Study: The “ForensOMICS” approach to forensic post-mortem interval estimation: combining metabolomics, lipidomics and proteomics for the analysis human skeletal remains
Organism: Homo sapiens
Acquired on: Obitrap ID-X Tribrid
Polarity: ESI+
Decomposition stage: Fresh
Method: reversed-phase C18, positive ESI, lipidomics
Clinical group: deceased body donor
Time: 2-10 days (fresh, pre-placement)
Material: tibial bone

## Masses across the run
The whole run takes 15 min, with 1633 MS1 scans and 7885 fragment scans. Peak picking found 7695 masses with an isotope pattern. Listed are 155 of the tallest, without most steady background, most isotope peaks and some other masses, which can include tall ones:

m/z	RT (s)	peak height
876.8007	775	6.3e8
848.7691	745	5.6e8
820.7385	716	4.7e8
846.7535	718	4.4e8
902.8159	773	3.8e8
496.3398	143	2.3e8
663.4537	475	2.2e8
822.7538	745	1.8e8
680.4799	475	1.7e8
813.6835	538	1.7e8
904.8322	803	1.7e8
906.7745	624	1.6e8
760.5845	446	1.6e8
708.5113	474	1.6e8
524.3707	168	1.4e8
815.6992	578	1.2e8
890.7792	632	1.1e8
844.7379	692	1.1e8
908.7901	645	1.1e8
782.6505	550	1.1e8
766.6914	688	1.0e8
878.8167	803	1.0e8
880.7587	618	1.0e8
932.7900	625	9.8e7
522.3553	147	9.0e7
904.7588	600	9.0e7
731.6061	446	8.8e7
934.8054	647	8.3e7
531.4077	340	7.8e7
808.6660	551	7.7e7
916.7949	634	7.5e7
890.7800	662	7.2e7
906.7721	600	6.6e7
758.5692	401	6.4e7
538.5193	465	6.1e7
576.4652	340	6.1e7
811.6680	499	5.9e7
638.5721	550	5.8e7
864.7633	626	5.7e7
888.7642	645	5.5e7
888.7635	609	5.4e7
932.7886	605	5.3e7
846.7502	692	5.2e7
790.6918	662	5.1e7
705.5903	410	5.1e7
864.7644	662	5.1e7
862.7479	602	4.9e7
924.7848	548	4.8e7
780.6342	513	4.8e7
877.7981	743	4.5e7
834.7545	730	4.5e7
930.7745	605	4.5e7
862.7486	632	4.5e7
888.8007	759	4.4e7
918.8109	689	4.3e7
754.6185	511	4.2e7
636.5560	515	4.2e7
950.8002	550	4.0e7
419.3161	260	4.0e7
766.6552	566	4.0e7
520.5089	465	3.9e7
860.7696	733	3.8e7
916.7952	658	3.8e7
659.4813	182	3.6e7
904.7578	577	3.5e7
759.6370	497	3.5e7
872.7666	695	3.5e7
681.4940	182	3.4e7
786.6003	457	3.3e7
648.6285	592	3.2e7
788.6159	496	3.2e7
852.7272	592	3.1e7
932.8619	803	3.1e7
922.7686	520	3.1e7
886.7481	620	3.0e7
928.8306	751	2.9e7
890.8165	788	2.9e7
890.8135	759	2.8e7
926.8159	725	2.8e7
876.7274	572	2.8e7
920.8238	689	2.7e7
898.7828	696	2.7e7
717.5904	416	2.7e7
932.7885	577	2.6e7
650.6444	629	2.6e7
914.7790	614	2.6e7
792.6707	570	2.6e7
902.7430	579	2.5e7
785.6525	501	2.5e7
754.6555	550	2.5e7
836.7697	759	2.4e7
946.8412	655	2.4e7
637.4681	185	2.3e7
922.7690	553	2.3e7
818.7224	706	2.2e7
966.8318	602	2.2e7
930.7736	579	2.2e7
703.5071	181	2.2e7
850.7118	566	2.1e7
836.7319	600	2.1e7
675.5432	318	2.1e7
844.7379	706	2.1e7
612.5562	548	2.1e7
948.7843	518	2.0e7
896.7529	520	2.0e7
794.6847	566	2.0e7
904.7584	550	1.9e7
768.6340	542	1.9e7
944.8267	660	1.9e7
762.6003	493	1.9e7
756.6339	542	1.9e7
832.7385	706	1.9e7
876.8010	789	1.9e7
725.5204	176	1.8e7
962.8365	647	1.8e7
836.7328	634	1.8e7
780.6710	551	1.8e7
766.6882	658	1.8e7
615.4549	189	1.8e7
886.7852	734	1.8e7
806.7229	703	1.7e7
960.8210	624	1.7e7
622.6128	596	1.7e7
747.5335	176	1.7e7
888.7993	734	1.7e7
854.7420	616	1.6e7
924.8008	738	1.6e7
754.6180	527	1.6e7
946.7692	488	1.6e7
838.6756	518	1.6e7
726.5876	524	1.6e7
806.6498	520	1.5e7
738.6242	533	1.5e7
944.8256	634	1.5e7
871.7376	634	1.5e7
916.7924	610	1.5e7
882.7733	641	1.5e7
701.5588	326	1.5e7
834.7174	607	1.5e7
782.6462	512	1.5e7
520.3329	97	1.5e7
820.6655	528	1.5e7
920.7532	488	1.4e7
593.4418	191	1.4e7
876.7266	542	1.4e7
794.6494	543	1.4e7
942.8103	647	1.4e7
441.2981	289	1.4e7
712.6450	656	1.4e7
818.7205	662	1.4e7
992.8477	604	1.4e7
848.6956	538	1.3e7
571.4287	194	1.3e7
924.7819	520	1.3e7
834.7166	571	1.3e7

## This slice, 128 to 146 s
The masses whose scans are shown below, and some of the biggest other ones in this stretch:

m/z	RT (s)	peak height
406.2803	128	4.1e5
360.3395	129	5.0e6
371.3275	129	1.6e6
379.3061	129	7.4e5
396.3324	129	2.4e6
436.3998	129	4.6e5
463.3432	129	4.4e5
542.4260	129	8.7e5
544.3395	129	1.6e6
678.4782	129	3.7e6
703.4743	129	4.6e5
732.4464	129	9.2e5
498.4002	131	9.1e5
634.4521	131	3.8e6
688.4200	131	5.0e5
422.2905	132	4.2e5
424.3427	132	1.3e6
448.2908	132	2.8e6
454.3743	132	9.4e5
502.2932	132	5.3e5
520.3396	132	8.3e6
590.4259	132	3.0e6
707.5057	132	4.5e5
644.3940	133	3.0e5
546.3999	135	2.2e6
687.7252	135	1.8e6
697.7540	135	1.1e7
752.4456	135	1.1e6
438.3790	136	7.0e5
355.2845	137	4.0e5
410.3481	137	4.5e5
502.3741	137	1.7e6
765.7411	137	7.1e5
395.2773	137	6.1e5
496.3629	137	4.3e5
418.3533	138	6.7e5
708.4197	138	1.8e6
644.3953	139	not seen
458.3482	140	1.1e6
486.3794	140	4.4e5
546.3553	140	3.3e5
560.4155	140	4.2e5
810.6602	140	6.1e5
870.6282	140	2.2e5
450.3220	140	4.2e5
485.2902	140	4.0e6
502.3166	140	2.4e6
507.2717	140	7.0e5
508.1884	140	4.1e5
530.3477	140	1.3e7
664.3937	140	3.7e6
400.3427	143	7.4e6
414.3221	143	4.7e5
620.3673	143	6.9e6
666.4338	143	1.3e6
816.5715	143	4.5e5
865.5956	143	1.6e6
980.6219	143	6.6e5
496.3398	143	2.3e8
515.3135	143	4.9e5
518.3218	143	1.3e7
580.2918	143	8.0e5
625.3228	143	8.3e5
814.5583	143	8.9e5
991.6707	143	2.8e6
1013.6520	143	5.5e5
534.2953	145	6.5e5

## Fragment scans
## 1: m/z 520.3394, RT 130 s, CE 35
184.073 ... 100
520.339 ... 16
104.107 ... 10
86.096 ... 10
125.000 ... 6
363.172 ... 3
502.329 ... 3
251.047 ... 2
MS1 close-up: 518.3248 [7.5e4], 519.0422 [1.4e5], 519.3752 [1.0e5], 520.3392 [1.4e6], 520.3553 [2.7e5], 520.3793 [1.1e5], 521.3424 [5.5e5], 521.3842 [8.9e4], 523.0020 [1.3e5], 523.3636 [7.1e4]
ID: Fragments are those of a lysophosphatidylcholine. Mass fits LPC 18:2, C26H50NO7P, as [M+H]+.
Peaks: m/z 520.339 precursor; m/z 184.073 C5H15NO4P+; m/z 125.000 C2H6O4P+; m/z 104.107 C5H14NO+; m/z 86.096 C5H12N+

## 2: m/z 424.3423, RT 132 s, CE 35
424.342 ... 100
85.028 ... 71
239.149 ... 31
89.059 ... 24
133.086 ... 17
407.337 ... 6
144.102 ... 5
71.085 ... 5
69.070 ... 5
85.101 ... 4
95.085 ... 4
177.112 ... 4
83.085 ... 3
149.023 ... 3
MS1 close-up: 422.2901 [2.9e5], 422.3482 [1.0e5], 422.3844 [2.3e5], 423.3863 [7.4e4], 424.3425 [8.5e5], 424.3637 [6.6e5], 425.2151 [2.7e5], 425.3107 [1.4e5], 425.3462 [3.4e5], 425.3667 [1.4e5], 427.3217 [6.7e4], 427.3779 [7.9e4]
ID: Fragments with one fitting formula: 144.102 C7H14NO2+, 133.086 C6H13O3+, 95.085 C7H11+, 89.059 C4H9O2+, 85.101 C6H13+, 85.028 C4H5O2+, 71.085 C5H11+, 69.070 C5H9+. Often a marker: 133.086 (polyethylene glycol unit), 89.059 (polyethylene glycol unit); isomers are possible.

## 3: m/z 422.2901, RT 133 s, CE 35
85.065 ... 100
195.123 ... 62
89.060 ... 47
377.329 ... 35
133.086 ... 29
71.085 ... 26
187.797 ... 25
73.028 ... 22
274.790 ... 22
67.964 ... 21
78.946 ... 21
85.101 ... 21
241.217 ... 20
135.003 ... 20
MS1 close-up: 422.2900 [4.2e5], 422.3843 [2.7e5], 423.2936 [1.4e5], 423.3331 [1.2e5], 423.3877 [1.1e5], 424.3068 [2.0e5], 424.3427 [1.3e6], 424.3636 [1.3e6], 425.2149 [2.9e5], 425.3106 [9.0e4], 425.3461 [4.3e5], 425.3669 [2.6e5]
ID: Tentative composition C24H40NO5+.
Peaks: m/z 241.217 C15H29O2+; m/z 195.123 C8H19O5+; m/z 85.101 C6H13+; m/z 85.065 C5H9O+; m/z 73.028 C3H5O2+; m/z 71.085 C5H11+

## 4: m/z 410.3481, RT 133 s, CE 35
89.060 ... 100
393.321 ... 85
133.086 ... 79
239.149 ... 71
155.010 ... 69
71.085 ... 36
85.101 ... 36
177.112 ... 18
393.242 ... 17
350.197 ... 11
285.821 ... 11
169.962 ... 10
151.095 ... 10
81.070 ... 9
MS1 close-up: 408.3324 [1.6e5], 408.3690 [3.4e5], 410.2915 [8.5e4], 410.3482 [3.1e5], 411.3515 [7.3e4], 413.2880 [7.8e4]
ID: Tentatively 2-[2-[2-[2-(2-undecoxyethoxy)ethoxy]ethoxy]ethoxy]ethanol, CCCCCCCCCCCOCCOCCOCCOCCOCCO or a related isomer (C21H44O6, [M+NH4]+). Class: Organooxygen compounds.
Peaks: m/z 393.321 C21H45O6+ (NH3 lost); m/z 239.149 C10H23O6+; m/z 151.095 C6H15O4+; m/z 85.101 C6H13+; m/z 81.070 C6H9+; m/z 71.085 C5H11+

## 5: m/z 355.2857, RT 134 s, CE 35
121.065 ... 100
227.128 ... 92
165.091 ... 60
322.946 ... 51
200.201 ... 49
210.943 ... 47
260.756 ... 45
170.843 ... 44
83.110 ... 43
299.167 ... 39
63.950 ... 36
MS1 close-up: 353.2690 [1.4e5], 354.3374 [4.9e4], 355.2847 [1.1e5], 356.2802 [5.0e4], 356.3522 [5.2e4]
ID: Tentative composition C21H39O4+. This scan alone may not settle the call. Much of the strong signal is not assigned to this ion.

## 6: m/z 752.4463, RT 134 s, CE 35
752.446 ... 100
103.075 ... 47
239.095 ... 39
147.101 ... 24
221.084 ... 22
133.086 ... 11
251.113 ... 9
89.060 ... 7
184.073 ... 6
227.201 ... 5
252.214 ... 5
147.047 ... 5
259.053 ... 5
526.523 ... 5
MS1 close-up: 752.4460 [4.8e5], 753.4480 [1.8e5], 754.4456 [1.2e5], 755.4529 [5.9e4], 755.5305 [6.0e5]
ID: Fragments with one fitting formula: 147.101 C7H15O3+, 133.086 C6H13O3+, 103.075 C5H11O2+, 89.060 C4H9O2+. Often a marker: 133.086 (polyethylene glycol unit), 89.060 (polyethylene glycol unit); isomers are possible.

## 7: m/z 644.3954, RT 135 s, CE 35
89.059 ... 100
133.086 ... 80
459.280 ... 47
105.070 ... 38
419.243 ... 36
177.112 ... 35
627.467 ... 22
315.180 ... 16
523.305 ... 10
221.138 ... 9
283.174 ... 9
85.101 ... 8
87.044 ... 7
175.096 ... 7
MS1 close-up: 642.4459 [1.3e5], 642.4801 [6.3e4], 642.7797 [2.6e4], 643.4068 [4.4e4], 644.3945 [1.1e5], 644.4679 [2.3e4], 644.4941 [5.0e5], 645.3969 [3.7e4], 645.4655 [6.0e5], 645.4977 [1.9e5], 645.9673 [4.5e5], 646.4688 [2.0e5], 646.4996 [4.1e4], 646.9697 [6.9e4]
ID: Fragments with one fitting formula: 133.086 C6H13O3+, 105.070 C8H9+, 89.059 C4H9O2+, 87.044 C4H7O2+, 85.101 C6H13+. Often a marker: 133.086 (polyethylene glycol unit), 89.059 (polyethylene glycol unit); isomers are possible. The spectrum may be mixed.

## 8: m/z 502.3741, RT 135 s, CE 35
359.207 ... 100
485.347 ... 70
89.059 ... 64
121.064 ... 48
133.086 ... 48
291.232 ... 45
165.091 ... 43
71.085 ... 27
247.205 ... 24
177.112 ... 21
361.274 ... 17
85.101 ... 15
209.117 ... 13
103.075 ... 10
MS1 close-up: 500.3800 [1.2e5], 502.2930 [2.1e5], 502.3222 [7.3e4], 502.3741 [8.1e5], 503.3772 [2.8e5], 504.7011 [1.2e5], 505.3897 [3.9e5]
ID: Ion C27H52NO7+, likely [M+NH4]+ of C27H48O7; structure open. Class: Benzene and substituted derivatives.
Peaks: m/z 485.347 C27H49O7+ (NH3 lost); m/z 359.207 C18H31O7+; m/z 247.205 C17H27O+; m/z 209.117 C12H17O3+; m/z 165.091 C10H13O2+; m/z 121.064 C8H9O+; m/z 103.075 C5H11O2+; m/z 85.101 C6H13+; m/z 71.085 C5H11+
Possible structures for C27H48O7 [M+NH4]+ (probability): CCCCCCC(C)(C)c1ccc(OCCOCCOCCOCCOCCOCCO)cc1 (21%); CCCCCCCCCc1ccc(OCCOCCOCCOCCOCCOCCO)cc1 (14%); not listed (65%)

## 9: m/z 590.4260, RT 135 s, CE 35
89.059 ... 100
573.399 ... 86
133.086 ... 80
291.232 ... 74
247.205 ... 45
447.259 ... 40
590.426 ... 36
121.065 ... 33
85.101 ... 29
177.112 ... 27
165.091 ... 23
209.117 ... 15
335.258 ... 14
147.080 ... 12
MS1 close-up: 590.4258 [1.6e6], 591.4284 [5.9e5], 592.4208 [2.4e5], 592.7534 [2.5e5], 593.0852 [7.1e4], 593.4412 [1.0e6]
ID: Tentatively CCCCCCCCCc1ccc(OCCOCCOCCOCCOCCOCCOCCOCCO)cc1 or a related isomer (C31H56O9, [M+NH4]+). Class: Phenol ethers.
Peaks: m/z 590.426 precursor; m/z 573.399 C31H57O9+ (NH3 lost); m/z 447.259 C22H39O9+; m/z 291.232 C19H31O2+; m/z 247.205 C17H27O+; m/z 209.117 C12H17O3+; m/z 165.091 C10H13O2+; m/z 147.080 C10H11O+; m/z 121.065 C8H9O+; m/z 85.101 C6H13+
Possible structures for C31H56O9 [M+NH4]+ (probability): CCCCCCCCCc1ccc(OCCOCCOCCOCCOCCOCCOCCOCCO)cc1 (42%); CCCCCCC(C)(C)c1ccc(OCCOCCOCCOCCOCCOCCOCCOCCO)cc1 (7%); CCC(C)CCC(CC)c1ccc(OCCOCCOCCOCCOCCOCCOCCOCCO)cc1 (3%); not listed (48%)

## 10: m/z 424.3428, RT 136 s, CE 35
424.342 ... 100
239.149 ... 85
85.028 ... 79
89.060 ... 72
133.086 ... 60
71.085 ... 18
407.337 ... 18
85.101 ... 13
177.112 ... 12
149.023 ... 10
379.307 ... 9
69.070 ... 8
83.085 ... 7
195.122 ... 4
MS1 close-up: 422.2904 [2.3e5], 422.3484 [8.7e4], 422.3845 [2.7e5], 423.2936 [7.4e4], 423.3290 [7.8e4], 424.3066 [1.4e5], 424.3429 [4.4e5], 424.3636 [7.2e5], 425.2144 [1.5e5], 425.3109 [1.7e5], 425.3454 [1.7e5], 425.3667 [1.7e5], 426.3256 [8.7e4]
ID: Fragments with one fitting formula: 133.086 C6H13O3+, 89.060 C4H9O2+, 85.101 C6H13+, 85.028 C4H5O2+, 83.085 C6H11+, 71.085 C5H11+, 69.070 C5H9+. Often a marker: 133.086 (polyethylene glycol unit), 89.060 (polyethylene glycol unit); isomers are possible. The spectrum may be mixed.

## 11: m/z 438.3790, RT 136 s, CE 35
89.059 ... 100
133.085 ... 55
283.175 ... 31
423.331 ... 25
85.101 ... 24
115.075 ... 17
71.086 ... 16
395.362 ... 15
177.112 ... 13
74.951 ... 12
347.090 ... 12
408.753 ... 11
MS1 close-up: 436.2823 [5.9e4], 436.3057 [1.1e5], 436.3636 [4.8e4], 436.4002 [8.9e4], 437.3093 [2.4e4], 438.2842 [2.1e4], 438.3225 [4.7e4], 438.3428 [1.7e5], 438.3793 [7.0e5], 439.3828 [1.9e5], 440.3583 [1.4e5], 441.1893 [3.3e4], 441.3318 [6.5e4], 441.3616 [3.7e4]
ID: Fragments with one fitting formula: 133.085 C6H13O3+, 115.075 C6H11O2+, 89.059 C4H9O2+, 85.101 C6H13+, 71.086 C5H11+. Often a marker: 133.085 (polyethylene glycol unit), 89.059 (polyethylene glycol unit); isomers are possible.

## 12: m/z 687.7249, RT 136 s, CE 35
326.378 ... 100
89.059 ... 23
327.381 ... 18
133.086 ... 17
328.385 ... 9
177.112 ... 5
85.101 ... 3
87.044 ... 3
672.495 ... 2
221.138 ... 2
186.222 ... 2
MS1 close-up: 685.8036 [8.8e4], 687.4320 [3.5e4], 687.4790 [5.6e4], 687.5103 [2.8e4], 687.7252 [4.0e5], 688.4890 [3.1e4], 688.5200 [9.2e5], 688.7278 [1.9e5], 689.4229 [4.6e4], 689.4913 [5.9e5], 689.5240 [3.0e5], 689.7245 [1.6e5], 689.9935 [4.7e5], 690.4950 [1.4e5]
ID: Fragments with one fitting formula: 133.086 C6H13O3+, 89.059 C4H9O2+. Often a marker: 133.086 (polyethylene glycol unit), 89.059 (polyethylene glycol unit); isomers are possible.

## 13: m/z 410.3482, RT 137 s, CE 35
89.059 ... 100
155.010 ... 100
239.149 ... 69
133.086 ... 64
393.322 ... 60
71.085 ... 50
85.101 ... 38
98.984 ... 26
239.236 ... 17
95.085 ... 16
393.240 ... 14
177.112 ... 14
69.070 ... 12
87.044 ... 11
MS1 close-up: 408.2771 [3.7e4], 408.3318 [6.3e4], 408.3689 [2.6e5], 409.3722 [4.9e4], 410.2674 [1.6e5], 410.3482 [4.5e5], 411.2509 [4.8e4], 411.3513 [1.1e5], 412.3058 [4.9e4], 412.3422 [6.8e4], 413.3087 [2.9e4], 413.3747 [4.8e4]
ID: Tentatively 2-[2-[2-[2-(2-undecoxyethoxy)ethoxy]ethoxy]ethoxy]ethanol, CCCCCCCCCCCOCCOCCOCCOCCOCCO or a related isomer (C21H44O6, [M+NH4]+). Class: Organooxygen compounds.
Peaks: m/z 393.322 C21H45O6+ (NH3 lost); m/z 239.149 C10H23O6+; m/z 95.085 C7H11+; m/z 87.044 C4H7O2+; m/z 85.101 C6H13+; m/z 71.085 C5H11+; m/z 69.070 C5H9+

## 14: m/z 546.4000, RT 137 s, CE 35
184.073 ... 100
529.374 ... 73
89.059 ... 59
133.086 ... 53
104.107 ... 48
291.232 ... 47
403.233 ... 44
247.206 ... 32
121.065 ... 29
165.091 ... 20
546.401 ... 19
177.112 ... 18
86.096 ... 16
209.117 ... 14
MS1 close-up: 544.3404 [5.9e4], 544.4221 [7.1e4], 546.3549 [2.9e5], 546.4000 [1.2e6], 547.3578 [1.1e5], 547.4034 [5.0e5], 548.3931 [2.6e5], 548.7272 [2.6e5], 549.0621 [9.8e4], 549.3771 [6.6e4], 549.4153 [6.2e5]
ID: Fragments with one fitting formula: 165.091 C10H13O2+, 133.086 C6H13O3+, 121.065 C8H9O+, 104.107 C5H14NO+, 89.059 C4H9O2+, 86.096 C5H12N+. Often a marker: 133.086 (polyethylene glycol unit), 104.107 (choline), 89.059 (polyethylene glycol unit); isomers are possible.

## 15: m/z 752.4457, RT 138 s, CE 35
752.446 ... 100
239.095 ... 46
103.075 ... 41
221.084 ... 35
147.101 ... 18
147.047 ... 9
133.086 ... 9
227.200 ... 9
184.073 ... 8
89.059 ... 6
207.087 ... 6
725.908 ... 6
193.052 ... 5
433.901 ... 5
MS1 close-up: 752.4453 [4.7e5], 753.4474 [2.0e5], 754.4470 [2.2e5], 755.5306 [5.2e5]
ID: Fragments with one fitting formula: 147.101 C7H15O3+, 133.086 C6H13O3+, 103.075 C5H11O2+, 89.059 C4H9O2+. Often a marker: 133.086 (polyethylene glycol unit); isomers are possible.

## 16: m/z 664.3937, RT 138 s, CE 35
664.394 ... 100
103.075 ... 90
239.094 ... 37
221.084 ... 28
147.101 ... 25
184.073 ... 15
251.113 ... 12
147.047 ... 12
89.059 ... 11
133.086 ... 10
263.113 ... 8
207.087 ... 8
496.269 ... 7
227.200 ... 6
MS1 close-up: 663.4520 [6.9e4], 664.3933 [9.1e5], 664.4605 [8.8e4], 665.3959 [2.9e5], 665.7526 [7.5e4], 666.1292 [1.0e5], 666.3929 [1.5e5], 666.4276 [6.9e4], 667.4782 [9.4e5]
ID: Fragments with one fitting formula: 147.101 C7H15O3+, 133.086 C6H13O3+, 103.075 C5H11O2+, 89.059 C4H9O2+.

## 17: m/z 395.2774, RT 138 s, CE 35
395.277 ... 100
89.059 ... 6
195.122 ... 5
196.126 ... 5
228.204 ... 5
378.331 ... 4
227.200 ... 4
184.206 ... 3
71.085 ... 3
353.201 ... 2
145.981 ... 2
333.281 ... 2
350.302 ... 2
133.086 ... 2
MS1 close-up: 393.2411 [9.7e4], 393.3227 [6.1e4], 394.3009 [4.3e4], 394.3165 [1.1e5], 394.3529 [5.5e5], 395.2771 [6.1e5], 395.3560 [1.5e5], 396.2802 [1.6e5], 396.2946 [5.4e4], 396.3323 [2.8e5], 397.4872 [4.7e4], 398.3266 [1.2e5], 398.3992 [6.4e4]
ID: Tentative composition C21H40NaO5+. This scan alone may not settle the call.

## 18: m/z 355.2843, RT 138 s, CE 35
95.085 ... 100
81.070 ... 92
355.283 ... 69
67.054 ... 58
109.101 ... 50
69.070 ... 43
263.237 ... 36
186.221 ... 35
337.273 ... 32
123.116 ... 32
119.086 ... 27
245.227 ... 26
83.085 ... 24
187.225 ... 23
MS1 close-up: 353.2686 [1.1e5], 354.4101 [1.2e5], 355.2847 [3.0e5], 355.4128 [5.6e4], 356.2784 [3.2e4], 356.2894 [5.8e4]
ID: Ion C21H39O4+, likely [M+H]+ of C21H38O4; structure open. Class: Fatty Acyls. This scan alone may not settle the call.
Peaks: m/z 355.283 precursor; m/z 337.273 C21H37O3+ (H2O lost); m/z 263.237 C18H31O+ (C3H8O3 lost); m/z 245.227 C18H29+; m/z 123.116 C9H15+; m/z 119.086 C9H11+; m/z 109.101 C8H13+; m/z 95.085 C7H11+; m/z 83.085 C6H11+; m/z 81.070 C6H9+; m/z 69.070 C5H9+; m/z 67.054 C5H7+

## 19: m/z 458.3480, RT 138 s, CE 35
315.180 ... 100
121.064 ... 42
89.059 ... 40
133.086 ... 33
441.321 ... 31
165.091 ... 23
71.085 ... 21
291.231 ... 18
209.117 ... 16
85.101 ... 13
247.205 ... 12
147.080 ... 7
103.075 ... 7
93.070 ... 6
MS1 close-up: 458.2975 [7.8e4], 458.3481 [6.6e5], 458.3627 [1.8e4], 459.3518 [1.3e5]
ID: Ion C25H48NO6+, likely [M+NH4]+ of C25H44O6; structure open. Class: Benzene and substituted derivatives.
Peaks: m/z 441.321 C25H45O6+ (NH3 lost); m/z 315.180 C16H27O6+; m/z 247.205 C17H27O+; m/z 209.117 C12H17O3+; m/z 165.091 C10H13O2+; m/z 147.080 C10H11O+; m/z 121.064 C8H9O+; m/z 103.075 C5H11O2+; m/z 93.070 C7H9+; m/z 85.101 C6H13+; m/z 71.085 C5H11+
Possible structures for C25H44O6 [M+NH4]+ (probability): CCCCCCC(C)(C)c1ccc(OCCOCCOCCOCCOCCO)cc1 (28%); CCCCCCCCCc1ccc(OCCOCCOCCOCCOCCO)cc1 (14%); not listed (58%)

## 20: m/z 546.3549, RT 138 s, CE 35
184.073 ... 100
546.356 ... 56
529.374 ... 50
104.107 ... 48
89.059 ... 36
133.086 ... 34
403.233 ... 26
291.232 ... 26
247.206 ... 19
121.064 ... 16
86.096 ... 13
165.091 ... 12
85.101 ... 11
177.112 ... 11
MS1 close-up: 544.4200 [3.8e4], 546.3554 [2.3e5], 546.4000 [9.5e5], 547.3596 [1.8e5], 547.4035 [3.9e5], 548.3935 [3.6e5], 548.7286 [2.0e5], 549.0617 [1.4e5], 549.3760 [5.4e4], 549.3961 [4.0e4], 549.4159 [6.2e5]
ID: Fragments with one fitting formula: 133.086 C6H13O3+, 121.064 C8H9O+, 104.107 C5H14NO+, 89.059 C4H9O2+, 86.096 C5H12N+, 85.101 C6H13+. Often a marker: 133.086 (polyethylene glycol unit), 104.107 (choline), 89.059 (polyethylene glycol unit); isomers are possible. The spectrum may be mixed.

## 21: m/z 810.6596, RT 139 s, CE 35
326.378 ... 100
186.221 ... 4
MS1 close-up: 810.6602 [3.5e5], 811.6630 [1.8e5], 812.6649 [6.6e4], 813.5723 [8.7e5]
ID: Tentative composition C51H88NO6+. This scan alone may not settle the call.
Peaks: m/z 326.378 C22H48N+

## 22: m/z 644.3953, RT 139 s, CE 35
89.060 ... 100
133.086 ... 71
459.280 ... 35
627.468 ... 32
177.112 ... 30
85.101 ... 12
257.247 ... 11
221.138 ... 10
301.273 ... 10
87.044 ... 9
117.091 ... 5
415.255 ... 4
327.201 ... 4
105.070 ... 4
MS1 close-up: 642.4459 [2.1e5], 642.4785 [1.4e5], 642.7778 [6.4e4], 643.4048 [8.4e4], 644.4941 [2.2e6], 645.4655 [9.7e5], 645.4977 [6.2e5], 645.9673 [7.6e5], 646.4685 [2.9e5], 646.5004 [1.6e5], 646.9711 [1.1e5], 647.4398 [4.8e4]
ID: Fragments with one fitting formula: 133.086 C6H13O3+, 117.091 C6H13O2+, 89.060 C4H9O2+, 87.044 C4H7O2+, 85.101 C6H13+. Often a marker: 133.086 (polyethylene glycol unit), 89.060 (polyethylene glycol unit); isomers are possible.

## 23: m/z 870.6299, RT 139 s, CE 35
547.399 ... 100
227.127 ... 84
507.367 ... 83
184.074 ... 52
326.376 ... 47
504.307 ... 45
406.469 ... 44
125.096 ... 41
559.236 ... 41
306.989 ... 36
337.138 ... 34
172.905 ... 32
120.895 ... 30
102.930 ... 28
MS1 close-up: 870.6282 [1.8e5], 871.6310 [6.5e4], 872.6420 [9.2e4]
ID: Fragments with one fitting formula: 125.096 C8H13O+.

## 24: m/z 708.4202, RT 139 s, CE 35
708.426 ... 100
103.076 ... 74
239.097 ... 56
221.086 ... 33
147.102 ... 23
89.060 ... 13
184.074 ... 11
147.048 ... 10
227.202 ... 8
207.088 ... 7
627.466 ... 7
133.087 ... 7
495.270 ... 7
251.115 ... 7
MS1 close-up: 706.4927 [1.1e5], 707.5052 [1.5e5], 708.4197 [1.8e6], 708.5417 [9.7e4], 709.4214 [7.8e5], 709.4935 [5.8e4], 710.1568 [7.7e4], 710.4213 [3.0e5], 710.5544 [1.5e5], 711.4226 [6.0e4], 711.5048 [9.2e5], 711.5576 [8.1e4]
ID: Fragments with one fitting formula: 89.060 C4H9O2+. Often a marker: 89.060 (polyethylene glycol unit); isomers are possible.

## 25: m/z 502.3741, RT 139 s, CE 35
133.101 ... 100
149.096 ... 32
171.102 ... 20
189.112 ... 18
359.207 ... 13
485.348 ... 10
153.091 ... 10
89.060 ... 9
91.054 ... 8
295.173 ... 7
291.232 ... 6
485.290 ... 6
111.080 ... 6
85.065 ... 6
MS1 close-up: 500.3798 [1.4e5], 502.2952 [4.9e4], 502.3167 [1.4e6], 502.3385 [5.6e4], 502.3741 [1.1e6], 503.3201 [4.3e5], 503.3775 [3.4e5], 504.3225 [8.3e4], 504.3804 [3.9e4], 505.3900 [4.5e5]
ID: Tentative composition C27H52NO7+. The spectrum may be mixed.
Peaks: m/z 485.348 C27H49O7+ (NH3 lost); m/z 189.112 C9H17O4+; m/z 171.102 C9H15O3+; m/z 153.091 C9H13O2+; m/z 149.096 C10H13O+; m/z 133.101 C10H13+; m/z 111.080 C7H11O+; m/z 91.054 C7H7+; m/z 85.065 C5H9O+
Possible structures for C27H48O7 [M+NH4]+ (probability): CCCCCCCCCc1ccc(OCCOCCOCCOCCOCCOCCO)cc1 (41%); not listed (59%)

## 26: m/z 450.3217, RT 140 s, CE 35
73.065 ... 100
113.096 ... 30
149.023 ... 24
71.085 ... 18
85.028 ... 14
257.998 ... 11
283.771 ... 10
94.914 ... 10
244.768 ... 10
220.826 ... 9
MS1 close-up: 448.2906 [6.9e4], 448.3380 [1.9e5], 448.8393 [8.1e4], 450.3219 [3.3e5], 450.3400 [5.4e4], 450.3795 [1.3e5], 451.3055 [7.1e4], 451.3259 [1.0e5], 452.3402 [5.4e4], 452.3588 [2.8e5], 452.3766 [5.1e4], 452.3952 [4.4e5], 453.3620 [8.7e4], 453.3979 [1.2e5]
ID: Tentative composition C26H44NO5+.
Peaks: m/z 149.023 C8H5O3+; m/z 113.096 C7H13O+; m/z 85.028 C4H5O2+; m/z 73.065 C4H9O+; m/z 71.085 C5H11+
Possible structures for C26H40O5 [M+NH4]+ (probability): 2-octadecanoyloxycarbonylbenzoic acid, CCCCCCCCCCCCCCCCCC(=O)OC(=O)c1ccccc1C(=O)O (9%); 4-octadecanoyloxycarbonylbenzoic acid, CCCCCCCCCCCCCCCCCC(=O)OC(=O)c1ccc(C(=O)O)cc1 (3%); not listed (88%)

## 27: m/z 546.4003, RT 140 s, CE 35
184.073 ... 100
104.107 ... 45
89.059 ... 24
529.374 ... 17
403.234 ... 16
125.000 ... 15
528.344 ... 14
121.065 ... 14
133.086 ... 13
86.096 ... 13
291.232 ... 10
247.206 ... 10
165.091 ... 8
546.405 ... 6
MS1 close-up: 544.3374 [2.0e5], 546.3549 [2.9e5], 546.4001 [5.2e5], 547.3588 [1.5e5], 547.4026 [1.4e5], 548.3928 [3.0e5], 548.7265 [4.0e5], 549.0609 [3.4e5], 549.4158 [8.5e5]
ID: Precursor loses NH3 to 529.374. Fragments with one fitting formula: 165.091 C10H13O2+, 133.086 C6H13O3+, 121.065 C8H9O+, 104.107 C5H14NO+, 89.059 C4H9O2+, 86.096 C5H12N+. Often a marker: 104.107 (choline), 89.059 (polyethylene glycol unit); isomers are possible.

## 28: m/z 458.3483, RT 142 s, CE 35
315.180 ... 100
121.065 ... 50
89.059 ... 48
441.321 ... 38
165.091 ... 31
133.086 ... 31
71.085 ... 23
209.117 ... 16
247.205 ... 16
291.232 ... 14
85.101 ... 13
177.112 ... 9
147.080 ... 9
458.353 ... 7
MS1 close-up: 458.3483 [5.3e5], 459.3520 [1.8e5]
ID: Ion C25H48NO6+, likely [M+NH4]+ of C25H44O6; structure open. Class: Benzene and substituted derivatives.
Peaks: m/z 441.321 C25H45O6+ (NH3 lost); m/z 315.180 C16H27O6+; m/z 247.205 C17H27O+; m/z 209.117 C12H17O3+; m/z 165.091 C10H13O2+; m/z 147.080 C10H11O+; m/z 121.065 C8H9O+; m/z 85.101 C6H13+; m/z 71.085 C5H11+
Possible structures for C25H44O6 [M+NH4]+ (probability): CCCCCCC(C)(C)c1ccc(OCCOCCOCCOCCOCCO)cc1 (28%); CCCCCCCCCc1ccc(OCCOCCOCCOCCOCCO)cc1 (14%); not listed (58%)

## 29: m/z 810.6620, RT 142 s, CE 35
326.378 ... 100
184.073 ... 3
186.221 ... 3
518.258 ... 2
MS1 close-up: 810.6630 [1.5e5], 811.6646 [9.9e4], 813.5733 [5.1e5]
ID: Tentative composition C51H88NO6+. This scan alone may not settle the call.
Peaks: m/z 326.378 C22H48N+

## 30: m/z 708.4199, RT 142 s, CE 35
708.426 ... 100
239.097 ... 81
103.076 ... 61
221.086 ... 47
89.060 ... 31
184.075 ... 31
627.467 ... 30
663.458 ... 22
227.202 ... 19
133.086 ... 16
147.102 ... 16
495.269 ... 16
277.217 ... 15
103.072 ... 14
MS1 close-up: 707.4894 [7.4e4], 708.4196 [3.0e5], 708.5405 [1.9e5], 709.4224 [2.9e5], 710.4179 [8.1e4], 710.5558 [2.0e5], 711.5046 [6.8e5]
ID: Fragments with one fitting formula: 89.060 C4H9O2+. Often a marker: 89.060 (polyethylene glycol unit); isomers are possible.

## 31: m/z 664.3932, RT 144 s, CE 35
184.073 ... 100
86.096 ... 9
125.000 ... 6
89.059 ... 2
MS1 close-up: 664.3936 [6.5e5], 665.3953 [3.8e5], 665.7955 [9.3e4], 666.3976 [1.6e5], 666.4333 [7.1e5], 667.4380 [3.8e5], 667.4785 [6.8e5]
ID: Fragments with one fitting formula: 86.096 C5H12N+. Candidate ion formulas, none certain: C36H55N3NaO7+ 0.24.

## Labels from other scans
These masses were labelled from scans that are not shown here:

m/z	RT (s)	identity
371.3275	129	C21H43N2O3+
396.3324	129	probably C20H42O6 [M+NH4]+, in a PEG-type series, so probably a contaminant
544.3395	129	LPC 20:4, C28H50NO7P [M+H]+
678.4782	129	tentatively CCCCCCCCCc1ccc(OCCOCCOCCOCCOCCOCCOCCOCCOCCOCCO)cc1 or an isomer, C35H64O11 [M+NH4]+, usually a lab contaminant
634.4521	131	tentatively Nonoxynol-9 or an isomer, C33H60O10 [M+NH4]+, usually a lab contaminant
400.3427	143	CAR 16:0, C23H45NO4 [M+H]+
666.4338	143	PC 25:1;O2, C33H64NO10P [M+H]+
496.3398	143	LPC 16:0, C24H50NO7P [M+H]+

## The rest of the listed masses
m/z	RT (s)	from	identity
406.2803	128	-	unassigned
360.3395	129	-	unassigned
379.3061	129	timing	probably [M+H]+ of the molecule that gives 396.3324 (C20H42O6), in a PEG-type series, so probably a contaminant
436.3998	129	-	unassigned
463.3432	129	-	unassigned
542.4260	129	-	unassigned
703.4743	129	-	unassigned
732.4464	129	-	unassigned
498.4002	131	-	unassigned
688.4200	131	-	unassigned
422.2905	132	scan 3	tentatively C24H40NO5+
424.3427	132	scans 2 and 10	unassigned
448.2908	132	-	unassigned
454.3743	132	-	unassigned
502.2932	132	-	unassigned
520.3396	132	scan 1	LPC 18:2, C26H50NO7P [M+H]+
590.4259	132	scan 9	tentatively CCCCCCCCCc1ccc(OCCOCCOCCOCCOCCOCCOCCOCCO)cc1 or an isomer, C31H56O9 [M+NH4]+, usually a lab contaminant
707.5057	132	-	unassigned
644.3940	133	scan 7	unassigned
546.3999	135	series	probably an ethoxylated polymer, one of a series with steps of C2H4O
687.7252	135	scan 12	unassigned
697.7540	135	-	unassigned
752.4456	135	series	probably an ethoxylated polymer, one of a series with steps of C2H4O
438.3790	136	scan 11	unassigned
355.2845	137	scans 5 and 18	probably C21H38O4 [M+H]+
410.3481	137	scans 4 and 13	tentatively 2-[2-[2-[2-(2-undecoxyethoxy)ethoxy]ethoxy]ethoxy]ethanol or an isomer, C21H44O6 [M+NH4]+, usually a lab contaminant
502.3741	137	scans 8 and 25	probably C27H48O7 [M+NH4]+, in a PEG-type series, so probably a contaminant
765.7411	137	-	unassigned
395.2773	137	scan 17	tentatively C21H40NaO5+
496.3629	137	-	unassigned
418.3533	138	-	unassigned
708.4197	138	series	probably an ethoxylated polymer, one of a series with steps of C2H4O
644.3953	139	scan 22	unassigned
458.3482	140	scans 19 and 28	probably C25H44O6 [M+NH4]+, in a PEG-type series, so probably a contaminant
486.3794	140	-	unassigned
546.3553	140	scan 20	unassigned
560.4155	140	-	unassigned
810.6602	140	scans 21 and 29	tentatively C51H88NO6+
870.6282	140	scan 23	unassigned
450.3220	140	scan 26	tentatively C26H44NO5+
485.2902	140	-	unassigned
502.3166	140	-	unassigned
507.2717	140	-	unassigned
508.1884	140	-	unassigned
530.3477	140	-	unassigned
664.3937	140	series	probably an ethoxylated polymer, one of a series with steps of C2H4O
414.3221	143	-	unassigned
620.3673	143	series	probably an ethoxylated polymer, one of a series with steps of C2H4O
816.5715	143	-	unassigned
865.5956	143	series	probably an ethoxylated polymer, one of a series with steps of C2H4O
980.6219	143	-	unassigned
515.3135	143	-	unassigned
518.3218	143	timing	probably [M+Na]+ of the molecule that gives 496.3398 (LPC 16:0)
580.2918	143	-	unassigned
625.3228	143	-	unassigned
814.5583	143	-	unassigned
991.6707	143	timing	probably [2M+H]+ of the molecule that gives 496.3398 (LPC 16:0)
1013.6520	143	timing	probably [2M+Na]+ of the molecule that gives 496.3398 (LPC 16:0)
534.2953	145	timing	probably [M+K]+ of the molecule that gives 496.3398 (LPC 16:0)

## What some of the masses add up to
- At 129 s, 2 masses probably come from one molecule, C20H42O6, in a PEG-type series, so probably a contaminant: 396.3324 [M+NH4]+ and 379.3061 [M+H]+.
- At 143 s, 5 masses probably come from one molecule, LPC 16:0 (C24H50NO7P): 496.3398 [M+H]+, 518.3218 [M+Na]+, 534.2953 [M+K]+, 991.6707 [2M+H]+ and 1013.6520 [2M+Na]+.